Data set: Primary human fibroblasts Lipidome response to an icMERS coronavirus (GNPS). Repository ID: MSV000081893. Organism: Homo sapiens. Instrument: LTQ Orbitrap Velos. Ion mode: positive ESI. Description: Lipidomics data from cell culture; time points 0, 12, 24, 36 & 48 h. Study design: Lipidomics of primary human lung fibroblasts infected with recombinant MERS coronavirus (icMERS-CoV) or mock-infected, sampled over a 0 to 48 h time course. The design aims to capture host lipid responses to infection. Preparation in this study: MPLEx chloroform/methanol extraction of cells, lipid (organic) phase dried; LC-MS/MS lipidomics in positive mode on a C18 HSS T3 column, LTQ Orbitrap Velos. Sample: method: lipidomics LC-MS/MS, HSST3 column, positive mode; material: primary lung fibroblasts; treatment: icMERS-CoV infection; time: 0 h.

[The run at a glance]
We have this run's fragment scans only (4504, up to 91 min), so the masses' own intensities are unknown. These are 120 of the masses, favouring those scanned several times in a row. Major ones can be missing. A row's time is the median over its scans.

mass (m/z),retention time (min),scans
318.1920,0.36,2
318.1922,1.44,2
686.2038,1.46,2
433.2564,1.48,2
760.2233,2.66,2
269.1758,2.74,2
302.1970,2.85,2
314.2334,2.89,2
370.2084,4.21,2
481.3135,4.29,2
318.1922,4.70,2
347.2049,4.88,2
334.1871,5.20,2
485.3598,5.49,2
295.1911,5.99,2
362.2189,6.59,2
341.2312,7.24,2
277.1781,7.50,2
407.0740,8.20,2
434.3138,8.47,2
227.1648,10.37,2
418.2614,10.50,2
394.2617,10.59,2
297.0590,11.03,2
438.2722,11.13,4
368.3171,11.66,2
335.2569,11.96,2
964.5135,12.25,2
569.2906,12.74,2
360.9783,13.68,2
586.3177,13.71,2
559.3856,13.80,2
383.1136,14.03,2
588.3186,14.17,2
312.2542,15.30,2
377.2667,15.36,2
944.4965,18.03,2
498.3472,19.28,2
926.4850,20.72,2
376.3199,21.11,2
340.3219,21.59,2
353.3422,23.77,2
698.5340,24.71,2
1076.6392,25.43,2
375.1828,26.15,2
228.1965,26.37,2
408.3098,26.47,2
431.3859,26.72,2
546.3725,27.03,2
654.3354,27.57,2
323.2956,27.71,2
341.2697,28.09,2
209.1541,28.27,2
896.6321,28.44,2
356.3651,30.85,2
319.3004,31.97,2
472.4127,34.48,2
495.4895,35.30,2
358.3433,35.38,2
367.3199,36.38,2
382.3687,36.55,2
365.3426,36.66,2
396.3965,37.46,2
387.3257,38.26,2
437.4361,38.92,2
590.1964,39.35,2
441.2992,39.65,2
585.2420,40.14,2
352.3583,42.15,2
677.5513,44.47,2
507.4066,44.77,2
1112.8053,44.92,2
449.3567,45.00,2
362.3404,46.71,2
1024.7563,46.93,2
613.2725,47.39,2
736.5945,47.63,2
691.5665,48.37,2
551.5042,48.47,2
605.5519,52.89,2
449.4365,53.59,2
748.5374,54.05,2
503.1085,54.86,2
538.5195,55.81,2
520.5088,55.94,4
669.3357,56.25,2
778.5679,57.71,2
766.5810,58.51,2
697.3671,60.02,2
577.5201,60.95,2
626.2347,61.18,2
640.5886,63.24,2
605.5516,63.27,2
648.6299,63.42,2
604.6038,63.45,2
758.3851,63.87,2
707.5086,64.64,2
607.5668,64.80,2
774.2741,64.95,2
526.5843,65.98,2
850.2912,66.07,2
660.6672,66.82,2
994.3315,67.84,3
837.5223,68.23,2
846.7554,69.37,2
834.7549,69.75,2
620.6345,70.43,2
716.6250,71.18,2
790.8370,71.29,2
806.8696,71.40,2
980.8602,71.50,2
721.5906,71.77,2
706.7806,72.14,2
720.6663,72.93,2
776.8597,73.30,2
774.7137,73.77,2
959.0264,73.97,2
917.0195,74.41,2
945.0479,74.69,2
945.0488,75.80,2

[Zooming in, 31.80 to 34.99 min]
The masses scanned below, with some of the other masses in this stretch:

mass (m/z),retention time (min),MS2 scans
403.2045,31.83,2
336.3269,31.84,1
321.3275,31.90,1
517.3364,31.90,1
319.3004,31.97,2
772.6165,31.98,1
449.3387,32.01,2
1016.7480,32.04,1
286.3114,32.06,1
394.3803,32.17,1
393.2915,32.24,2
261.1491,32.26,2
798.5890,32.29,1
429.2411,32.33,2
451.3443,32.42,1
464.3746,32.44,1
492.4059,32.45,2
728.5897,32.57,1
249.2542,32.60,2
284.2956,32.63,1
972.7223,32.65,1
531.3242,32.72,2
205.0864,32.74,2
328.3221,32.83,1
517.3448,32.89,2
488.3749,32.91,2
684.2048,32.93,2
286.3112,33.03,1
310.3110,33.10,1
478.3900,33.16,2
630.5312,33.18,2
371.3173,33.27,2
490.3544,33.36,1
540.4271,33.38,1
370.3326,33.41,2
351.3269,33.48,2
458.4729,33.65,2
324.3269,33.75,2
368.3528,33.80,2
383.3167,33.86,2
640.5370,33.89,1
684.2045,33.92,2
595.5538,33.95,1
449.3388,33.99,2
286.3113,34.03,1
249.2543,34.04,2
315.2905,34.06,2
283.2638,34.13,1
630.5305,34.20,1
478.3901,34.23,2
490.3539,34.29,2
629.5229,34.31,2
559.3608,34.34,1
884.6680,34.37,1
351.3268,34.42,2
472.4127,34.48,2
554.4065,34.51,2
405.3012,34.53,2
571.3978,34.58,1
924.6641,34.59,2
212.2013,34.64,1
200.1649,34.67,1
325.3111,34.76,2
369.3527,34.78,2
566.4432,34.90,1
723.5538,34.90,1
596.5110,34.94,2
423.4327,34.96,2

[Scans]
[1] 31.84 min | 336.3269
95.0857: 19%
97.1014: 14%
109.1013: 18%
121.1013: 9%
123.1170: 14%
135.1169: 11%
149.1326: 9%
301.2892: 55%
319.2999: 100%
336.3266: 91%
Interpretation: Composition C22H42NO+; not identified further. Confidence 0.99.
Peak formulas, by exact mass:
  336.3266 precursor
  319.2999 C22H39O+ loss of NH3
  301.2892 C22H37+ loss of H2O + NH3
  149.1326 C11H17+
  135.1169 C10H15+
  123.1170 C9H15+
  121.1013 C9H13+
  109.1013 C8H13+
  97.1014 C7H13+
  95.0857 C7H11+

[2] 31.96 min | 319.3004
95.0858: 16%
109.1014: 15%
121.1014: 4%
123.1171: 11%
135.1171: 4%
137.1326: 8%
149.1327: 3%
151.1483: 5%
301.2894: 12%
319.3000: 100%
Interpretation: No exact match. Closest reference: FA 18:2 ([M+H-H2O]+ 263.2369), shifted by +56.0626 (+C4H8). That gives C22H39O+. Probably C4H8 more (longer chain); the site is not known.
Peak formulas, by exact mass:
  319.3000 precursor
  301.2894 C22H37+ loss of H2O
  151.1483 C11H19+
  149.1327 C11H17+
  137.1326 C10H17+
  135.1171 C10H15+
  123.1171 C9H15+
  121.1014 C9H13+
  109.1014 C8H13+
  95.0858 C7H11+

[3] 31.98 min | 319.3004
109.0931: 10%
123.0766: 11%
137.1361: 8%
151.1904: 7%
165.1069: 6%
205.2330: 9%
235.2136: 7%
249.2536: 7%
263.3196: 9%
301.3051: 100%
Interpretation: Composition C22H39O+; not identified further. This scan alone may not settle the call. Much of the strong signal is not assigned to this ion.

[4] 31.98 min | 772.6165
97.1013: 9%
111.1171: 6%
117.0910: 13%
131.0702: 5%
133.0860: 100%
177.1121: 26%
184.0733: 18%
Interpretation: C40H86NO12+; most likely C40H82O12 as [M+NH4]+. No structure assigned. Confidence 0.95. Class: Organooxygen compounds.
Peak formulas, by exact mass:
  177.1121 C8H17O4+
  133.0860 C6H13O3+
  131.0702 C6H11O3+
  117.0910 C6H13O2+
  111.1171 C8H15+
  97.1013 C7H13+
Structure candidates for C40H82O12 [M+NH4]+, most likely first:
  CCCCCCCCCCCCCCCCCCOCCOCCOCCOCCOCCOCCOCCOCCOCCOCCOCCO: 0.59
  none of these: 0.41

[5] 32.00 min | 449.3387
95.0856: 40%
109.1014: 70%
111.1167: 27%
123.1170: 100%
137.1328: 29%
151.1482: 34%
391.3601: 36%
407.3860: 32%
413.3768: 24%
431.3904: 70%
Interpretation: By mass alone: 151.1482 C11H19+, 137.1328 C10H17+, 123.1170 C9H15+, 111.1167 C8H15+, 109.1014 C8H13+, 95.0856 C7H11+. No confident formula. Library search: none.

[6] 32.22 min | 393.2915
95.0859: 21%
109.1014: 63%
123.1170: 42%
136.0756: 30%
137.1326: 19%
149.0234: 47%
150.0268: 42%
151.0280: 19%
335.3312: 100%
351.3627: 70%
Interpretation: By mass alone: 137.1326 C10H17+, 123.1170 C9H15+, 109.1014 C8H13+, 95.0859 C7H11+. No confident formula. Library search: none.

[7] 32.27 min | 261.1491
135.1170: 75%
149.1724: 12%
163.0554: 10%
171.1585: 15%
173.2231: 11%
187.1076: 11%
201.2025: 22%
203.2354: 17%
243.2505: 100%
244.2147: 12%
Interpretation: Composition C16H21O3+; not identified further. This scan alone may not settle the call. Much of the strong signal is not assigned to this ion.

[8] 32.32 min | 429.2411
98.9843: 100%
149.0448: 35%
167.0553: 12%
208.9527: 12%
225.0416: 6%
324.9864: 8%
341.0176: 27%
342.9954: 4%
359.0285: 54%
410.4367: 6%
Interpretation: Reads as siloxane background ion. Confidence 0.95.

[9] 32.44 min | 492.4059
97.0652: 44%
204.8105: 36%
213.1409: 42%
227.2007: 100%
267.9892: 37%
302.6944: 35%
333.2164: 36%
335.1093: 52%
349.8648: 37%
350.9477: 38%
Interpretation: Ion formula probably C30H54NO4+.

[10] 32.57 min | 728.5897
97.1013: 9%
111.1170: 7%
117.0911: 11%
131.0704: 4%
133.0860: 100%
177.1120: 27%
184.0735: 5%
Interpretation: C38H82NO11+; most likely C38H78O11 as [M+NH4]+. No structure assigned. Confidence 0.95. Class: Organooxygen compounds.
Peak formulas, by exact mass:
  131.0704 C6H11O3+
  117.0911 C6H13O2+
  111.1170 C8H15+
  97.1013 C7H13+
Structure candidates for C38H78O11 [M+NH4]+, most likely first:
  CCCCCCCCCCCCCCCCCCOCCOCCOCCOCCOCCOCCOCCOCCOCCOCCO: 0.61
  none of these: 0.39

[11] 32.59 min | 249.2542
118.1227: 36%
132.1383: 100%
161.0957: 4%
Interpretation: By mass alone: 132.1383 C7H18NO+, 118.1227 C6H16NO+. No confident formula. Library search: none.

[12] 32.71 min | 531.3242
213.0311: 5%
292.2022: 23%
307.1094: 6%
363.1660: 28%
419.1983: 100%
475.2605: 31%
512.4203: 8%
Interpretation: Ion formula probably C31H48O5P+. Confidence 0.62.
Peak formulas, by exact mass:
  475.2605 C27H40O5P+ loss of C4H8
  419.1983 C23H32O5P+
  307.1094 C16H20O4P+
  213.0311 C9H10O4P+

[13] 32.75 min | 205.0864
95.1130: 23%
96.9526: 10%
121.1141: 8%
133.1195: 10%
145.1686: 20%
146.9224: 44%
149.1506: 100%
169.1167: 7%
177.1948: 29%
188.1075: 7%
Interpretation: Composition C12H13O3+; not identified further. This scan alone may not settle the call. Much of the strong signal is not assigned to this ion.

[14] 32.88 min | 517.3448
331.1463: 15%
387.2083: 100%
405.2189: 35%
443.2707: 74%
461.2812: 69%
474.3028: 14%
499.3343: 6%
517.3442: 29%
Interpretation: Neutral losses: C4H8 to 461.2812. Tentative formulas, best first: C33H45N2O3+, score 0.57. Top candidate: [M+H]+ of C33H44N2O3. Under C33H45N2O3+: assigned ions: 499.3343 C33H43N2O2+, 474.3028 C31H40NO3+, 461.2812 C29H37N2O3+, 443.2707 C29H35N2O2+, 405.2189 C25H29N2O3+, 387.2083 C25H27N2O2+, 331.1463 C21H19N2O2+. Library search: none.

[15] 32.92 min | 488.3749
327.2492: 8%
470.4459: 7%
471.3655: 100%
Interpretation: Ion formula probably C30H50NO4+. Much of the strong signal is not assigned to this ion.

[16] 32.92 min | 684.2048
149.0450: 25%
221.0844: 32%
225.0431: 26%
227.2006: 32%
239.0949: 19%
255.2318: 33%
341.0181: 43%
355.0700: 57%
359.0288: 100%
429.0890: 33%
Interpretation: Reads as siloxane background ion. Confidence 0.95.

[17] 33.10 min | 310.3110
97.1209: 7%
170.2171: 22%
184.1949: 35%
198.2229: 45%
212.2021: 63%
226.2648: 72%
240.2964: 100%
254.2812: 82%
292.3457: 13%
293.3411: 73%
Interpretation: Ion formula probably C20H40NO+. Much of the strong signal is not assigned to this ion.

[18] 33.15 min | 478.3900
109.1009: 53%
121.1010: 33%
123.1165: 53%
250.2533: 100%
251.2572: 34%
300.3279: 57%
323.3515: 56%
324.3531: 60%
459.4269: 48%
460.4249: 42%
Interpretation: Composition C29H52NO4+; not identified further.

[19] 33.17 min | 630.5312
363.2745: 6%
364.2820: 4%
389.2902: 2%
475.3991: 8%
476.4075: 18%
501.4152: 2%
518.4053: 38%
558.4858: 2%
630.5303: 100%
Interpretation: Tentative formulas, best first: C36H72NO7+, score 0.81. Under C36H72NO7+: assigned product ions: 518.4053 C28H56NO7+, 501.4152 C29H57O6+, 475.3991 C27H55O6+, 389.2902 C21H41O6+, 363.2745 C19H39O6+. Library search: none.

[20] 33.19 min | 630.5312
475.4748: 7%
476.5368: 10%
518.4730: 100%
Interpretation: Tentative formulas, best first: C36H72NO7+, score 0.85. Top candidate: [M+H]+ of C36H71NO7. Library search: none.

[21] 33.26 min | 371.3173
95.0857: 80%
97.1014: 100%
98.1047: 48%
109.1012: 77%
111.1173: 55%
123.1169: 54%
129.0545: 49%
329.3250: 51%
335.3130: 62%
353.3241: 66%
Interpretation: C22H43O4+; most likely C22H42O4 as [M+H]+. No structure assigned. Confidence 0.87. Class: Fatty Acyls. This scan alone may not settle the call.
Peak formulas, by exact mass:
  129.0545 C6H9O3+
  123.1169 C9H15+
  111.1173 C8H15+
  109.1012 C8H13+
  97.1014 C7H13+
  95.0857 C7H11+
Structure candidates for C22H42O4 [M+H]+, most likely first:
  Di(2-ethylhexyl) adipate, CCCCC(CC)COC(=O)CCCCC(=O)OCC(CC)CCCC: 0.12
  6-hexadecoxy-6-oxohexanoic acid, CCCCCCCCCCCCCCCCOC(=O)CCCCC(=O)O: 0.08
  6-(2-hexyldecoxy)-6-oxohexanoic acid, CCCCCCCCC(CCCCCC)COC(=O)CCCCC(=O)O: 0.03
  none of these: 0.77

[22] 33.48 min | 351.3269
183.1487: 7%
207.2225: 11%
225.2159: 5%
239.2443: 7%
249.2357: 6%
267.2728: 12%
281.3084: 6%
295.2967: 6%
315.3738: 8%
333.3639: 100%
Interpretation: Composition C23H43O2+; not identified further. This scan alone may not settle the call. Much of the strong signal is not assigned to this ion.

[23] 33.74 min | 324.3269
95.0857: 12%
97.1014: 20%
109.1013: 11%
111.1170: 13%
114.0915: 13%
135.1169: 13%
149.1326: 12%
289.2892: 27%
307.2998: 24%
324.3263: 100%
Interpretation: C21H42NO+; most likely C21H41NO as [M+H]+. No structure assigned. Confidence 0.94. Class: Fatty Acyls.
Peak formulas, by exact mass:
  324.3263 precursor
  307.2998 C21H39O+ loss of NH3
  289.2892 C21H37+ loss of H2O + NH3
  149.1326 C11H17+
  135.1169 C10H15+
  114.0915 C6H12NO+
  111.1170 C8H15+
  109.1013 C8H13+
  97.1014 C7H13+
  95.0857 C7H11+

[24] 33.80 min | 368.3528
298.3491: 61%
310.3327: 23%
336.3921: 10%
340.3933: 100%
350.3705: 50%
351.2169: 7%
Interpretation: Ion formula probably C23H46NO2+. This scan alone may not settle the call. Much of the strong signal is not assigned to this ion.

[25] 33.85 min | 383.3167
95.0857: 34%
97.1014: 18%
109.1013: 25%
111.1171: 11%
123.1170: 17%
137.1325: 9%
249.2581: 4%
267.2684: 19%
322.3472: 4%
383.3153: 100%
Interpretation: Ion formula probably C23H43O4+. Confidence 0.56.
Peak formulas, by exact mass:
  383.3153 precursor
  267.2684 C18H35O+
  249.2581 C18H33+
  137.1325 C10H17+
  123.1170 C9H15+
  111.1171 C8H15+
  109.1013 C8H13+
  97.1014 C7H13+
  95.0857 C7H11+

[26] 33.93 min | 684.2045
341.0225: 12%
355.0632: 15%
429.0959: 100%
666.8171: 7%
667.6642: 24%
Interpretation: Reads as siloxane background ion. This scan alone may not settle the call. Confidence 0.93.

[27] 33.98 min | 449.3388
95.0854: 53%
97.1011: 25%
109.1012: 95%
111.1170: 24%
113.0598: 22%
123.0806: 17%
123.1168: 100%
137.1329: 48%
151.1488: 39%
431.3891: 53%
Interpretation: By mass alone: 151.1488 C11H19+, 137.1329 C10H17+, 123.1168 C9H15+, 111.1170 C8H15+, 109.1012 C8H13+, 97.1011 C7H13+, 95.0854 C7H11+. No confident formula. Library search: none.

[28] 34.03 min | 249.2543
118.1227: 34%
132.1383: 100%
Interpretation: By mass alone: 132.1383 C7H18NO+, 118.1227 C6H16NO+. No confident formula. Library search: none.

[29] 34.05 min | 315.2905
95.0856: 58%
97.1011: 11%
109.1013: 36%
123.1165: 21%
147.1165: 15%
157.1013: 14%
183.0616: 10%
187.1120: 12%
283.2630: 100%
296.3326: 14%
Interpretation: C19H39O3+; most likely C19H38O3 as [M+H]+. No structure assigned. Confidence 0.90.
Peak formulas, by exact mass:
  283.2630 C18H35O2+ loss of CH4O
  147.1165 C11H15+
  123.1165 C9H15+
  109.1013 C8H13+
  97.1011 C7H13+
  95.0856 C7H11+
Structure candidates for C19H38O3 [M+H]+, most likely first:
  2-methoxyethyl hexadecanoate, CCCCCCCCCCCCCCCC(=O)OCCOC: 0.21
  none of these: 0.79

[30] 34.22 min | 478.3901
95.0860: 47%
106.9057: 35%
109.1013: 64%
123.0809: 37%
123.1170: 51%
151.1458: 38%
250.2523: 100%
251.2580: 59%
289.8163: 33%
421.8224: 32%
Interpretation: Ion formula probably C29H52NO4+. Confidence 0.80.
Peak formulas, by exact mass:
  250.2523 C17H32N+
  123.1170 C9H15+
  123.0809 C8H11O+
  109.1013 C8H13+
  95.0860 C7H11+

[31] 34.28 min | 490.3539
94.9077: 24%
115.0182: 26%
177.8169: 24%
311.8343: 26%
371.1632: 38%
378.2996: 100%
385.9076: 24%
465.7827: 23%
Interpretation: Ion formula probably C29H48NO5+.

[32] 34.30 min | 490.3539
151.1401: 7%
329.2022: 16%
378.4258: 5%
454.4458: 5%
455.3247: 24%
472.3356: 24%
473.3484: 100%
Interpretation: Ion formula probably C29H48NO5+. Confidence 0.61.
Peak formulas, by exact mass:
  473.3484 C29H47NO4+•

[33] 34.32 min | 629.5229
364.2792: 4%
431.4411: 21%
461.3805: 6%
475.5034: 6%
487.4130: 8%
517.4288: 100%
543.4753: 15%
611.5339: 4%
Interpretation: Reads as inorganic or metal-containing ion. This scan alone may not settle the call. Confidence 0.69.

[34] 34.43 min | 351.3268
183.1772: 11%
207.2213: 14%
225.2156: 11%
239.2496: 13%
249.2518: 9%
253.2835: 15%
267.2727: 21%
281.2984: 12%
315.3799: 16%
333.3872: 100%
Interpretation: Composition C23H43O2+; not identified further. This scan alone may not settle the call. Much of the strong signal is not assigned to this ion.

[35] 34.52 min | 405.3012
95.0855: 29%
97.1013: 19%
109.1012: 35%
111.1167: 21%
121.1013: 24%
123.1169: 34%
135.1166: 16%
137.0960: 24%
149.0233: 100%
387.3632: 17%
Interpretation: Ion formula probably C25H41O4+. Confidence 0.89.
Peak formulas, by exact mass:
  149.0233 C8H5O3+
  137.0960 C9H13O+
  135.1166 C10H15+
  123.1169 C9H15+
  121.1013 C9H13+
  111.1167 C8H15+
  109.1012 C8H13+
  97.1013 C7H13+
  95.0855 C7H11+

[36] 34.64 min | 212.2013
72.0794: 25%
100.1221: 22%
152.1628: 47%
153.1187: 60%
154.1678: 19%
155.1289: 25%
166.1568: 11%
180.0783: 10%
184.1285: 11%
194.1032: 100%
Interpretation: Ion formula probably C13H26NO+. Much of the strong signal is not assigned to this ion.

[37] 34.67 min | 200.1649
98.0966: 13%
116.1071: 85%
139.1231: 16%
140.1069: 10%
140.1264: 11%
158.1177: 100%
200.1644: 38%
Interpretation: C11H22NO2+; most likely C11H21NO2 as [M+H]+. No structure assigned. Confidence 0.74.
Peak formulas, by exact mass:
  200.1644 precursor
  158.1177 C8H16NO2+ loss of C3H6
  140.1069 C8H14NO+ loss of C3H8O
  116.1071 C6H14NO+ loss of C5H8O
  98.0966 C6H12N+

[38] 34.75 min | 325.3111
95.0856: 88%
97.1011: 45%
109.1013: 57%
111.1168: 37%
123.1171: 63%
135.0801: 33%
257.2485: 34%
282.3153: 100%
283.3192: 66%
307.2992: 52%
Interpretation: C21H41O2+; most likely C21H40O2 as [M+H]+. No structure assigned. Confidence 0.71.
Peak formulas, by exact mass:
  307.2992 C21H39O+ loss of H2O
  257.2485 C16H33O2+ loss of C5H8
  123.1171 C9H15+
  111.1168 C8H15+
  109.1013 C8H13+
  97.1011 C7H13+
  95.0856 C7H11+

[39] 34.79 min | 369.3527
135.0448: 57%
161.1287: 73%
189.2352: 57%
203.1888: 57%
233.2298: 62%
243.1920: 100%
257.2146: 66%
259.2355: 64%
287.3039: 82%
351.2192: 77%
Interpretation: Composition C27H45+; not identified further. This scan alone may not settle the call. Much of the strong signal is not assigned to this ion.

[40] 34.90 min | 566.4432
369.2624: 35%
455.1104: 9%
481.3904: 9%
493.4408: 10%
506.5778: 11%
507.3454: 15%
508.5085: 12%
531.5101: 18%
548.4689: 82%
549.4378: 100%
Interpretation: Ion formula probably C33H60NO6+.

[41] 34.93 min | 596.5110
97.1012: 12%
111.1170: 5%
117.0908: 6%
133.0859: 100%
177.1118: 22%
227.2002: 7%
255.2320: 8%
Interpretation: Tentatively CCCCCCCCCCCCCCCCCCOCCOCCOCCOCCOCCOCCOCCO or a related isomer (C32H66O8, [M+NH4]+). Confidence 0.65. Class: Organooxygen compounds.
Peak formulas, by exact mass:
  255.2320 C16H31O2+
  227.2002 C14H27O2+
  117.0908 C6H13O2+
  111.1170 C8H15+
  97.1012 C7H13+

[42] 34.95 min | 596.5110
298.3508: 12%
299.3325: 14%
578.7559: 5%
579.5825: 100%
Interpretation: Composition C32H70NO8+; not identified further. This scan alone may not settle the call. Much of the strong signal is not assigned to this ion.

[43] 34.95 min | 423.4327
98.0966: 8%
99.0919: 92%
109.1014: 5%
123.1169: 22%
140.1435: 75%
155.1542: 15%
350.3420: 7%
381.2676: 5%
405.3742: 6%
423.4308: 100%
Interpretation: C27H55N2O+; most likely C27H54N2O as [M+H]+. No structure assigned. Confidence 0.82.
Peak formulas, by exact mass:
  423.4308 precursor
  350.3420 C23H44NO+ loss of C4H11N
  155.1542 C9H19N2+
  140.1435 C9H18N+
  123.1169 C9H15+
  109.1014 C8H13+
  99.0919 C5H11N2+
  98.0966 C6H12N+
Structure candidates for C27H54N2O [M+H]+, most likely first:
  N-(2,2,6,6-tetramethylpiperidin-4-yl)octadecanamide, CCCCCCCCCCCCCCCCCC(=O)NC1CC(C)(C)NC(C)(C)C1: 0.46
  none of these: 0.54

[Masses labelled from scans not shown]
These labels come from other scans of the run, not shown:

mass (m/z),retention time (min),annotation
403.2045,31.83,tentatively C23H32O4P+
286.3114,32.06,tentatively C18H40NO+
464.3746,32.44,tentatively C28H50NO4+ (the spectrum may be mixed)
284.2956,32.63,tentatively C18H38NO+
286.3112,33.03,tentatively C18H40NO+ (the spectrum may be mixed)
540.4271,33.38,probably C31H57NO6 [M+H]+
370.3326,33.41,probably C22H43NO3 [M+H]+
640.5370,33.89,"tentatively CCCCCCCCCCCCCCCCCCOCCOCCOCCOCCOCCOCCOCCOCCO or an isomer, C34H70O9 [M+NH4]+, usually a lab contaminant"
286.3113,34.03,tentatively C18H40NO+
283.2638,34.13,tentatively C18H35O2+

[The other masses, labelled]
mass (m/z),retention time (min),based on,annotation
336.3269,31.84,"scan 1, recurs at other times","C22H42NO+ (perhaps background, or a peak's tail)"
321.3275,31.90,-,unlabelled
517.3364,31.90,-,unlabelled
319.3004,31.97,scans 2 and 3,C22H39O+
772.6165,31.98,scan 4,probably C40H82O12 [M+NH4]+
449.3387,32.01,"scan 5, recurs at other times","unlabelled (perhaps background, or a peak's tail)"
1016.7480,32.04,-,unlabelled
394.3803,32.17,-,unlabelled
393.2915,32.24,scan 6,unlabelled
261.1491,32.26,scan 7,probably C16H21O3+ (the spectrum may be mixed)
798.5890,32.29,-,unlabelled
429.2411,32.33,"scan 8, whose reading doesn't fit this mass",unlabelled
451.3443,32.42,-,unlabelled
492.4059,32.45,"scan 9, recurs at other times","tentatively C30H54NO4+ (perhaps background, or a peak's tail)"
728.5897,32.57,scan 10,probably C38H78O11 [M+NH4]+
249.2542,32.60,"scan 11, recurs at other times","unlabelled (perhaps background, or a peak's tail)"
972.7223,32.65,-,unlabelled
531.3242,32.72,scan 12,tentatively C31H48O5P+
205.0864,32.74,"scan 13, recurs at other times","probably C12H13O3+ (the spectrum may be mixed) (perhaps background, or a peak's tail)"
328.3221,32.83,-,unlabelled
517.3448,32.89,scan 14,unlabelled
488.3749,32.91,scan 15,tentatively C30H50NO4+ (the spectrum may be mixed)
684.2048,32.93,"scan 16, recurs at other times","probably a siloxane background ion (perhaps background, or a peak's tail)"
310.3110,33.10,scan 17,tentatively C20H40NO+ (the spectrum may be mixed)
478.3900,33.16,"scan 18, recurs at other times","probably C29H52NO4+ (perhaps background, or a peak's tail)"
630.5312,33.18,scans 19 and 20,unlabelled
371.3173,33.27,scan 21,probably C22H42O4 [M+H]+
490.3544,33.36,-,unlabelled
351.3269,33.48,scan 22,probably C23H43O2+ (the spectrum may be mixed)
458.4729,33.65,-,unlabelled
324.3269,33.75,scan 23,probably C21H41NO [M+H]+
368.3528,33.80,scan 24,tentatively C23H46NO2+ (the spectrum may be mixed)
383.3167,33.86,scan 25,tentatively C23H43O4+
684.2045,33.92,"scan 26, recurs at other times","probably a siloxane background ion (perhaps background, or a peak's tail)"
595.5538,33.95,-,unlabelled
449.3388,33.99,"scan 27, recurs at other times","unlabelled (perhaps background, or a peak's tail)"
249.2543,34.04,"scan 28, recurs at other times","unlabelled (perhaps background, or a peak's tail)"
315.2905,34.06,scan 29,probably C19H38O3 [M+H]+
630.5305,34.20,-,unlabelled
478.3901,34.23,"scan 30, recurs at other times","tentatively C29H52NO4+ (perhaps background, or a peak's tail)"
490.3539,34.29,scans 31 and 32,tentatively C29H48NO5+
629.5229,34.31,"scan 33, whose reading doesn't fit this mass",unlabelled
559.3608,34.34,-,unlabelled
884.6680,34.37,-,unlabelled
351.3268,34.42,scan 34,probably C23H43O2+ (the spectrum may be mixed)
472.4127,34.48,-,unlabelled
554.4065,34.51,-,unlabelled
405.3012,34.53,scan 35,tentatively C25H41O4+
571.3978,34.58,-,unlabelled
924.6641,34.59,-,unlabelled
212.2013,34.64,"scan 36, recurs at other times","tentatively C13H26NO+ (the spectrum may be mixed) (perhaps background, or a peak's tail)"
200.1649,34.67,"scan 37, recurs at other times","probably C11H21NO2 [M+H]+ (perhaps background, or a peak's tail)"
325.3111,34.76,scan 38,probably C21H40O2 [M+H]+
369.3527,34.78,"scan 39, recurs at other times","probably C27H45+ (the spectrum may be mixed) (perhaps background, or a peak's tail)"
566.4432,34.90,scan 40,tentatively C33H60NO6+
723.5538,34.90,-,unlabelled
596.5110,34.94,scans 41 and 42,"tentatively CCCCCCCCCCCCCCCCCCOCCOCCOCCOCCOCCOCCOCCO or an isomer, C32H66O8 [M+NH4]+, usually a lab contaminant"
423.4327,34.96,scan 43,probably C27H54N2O [M+H]+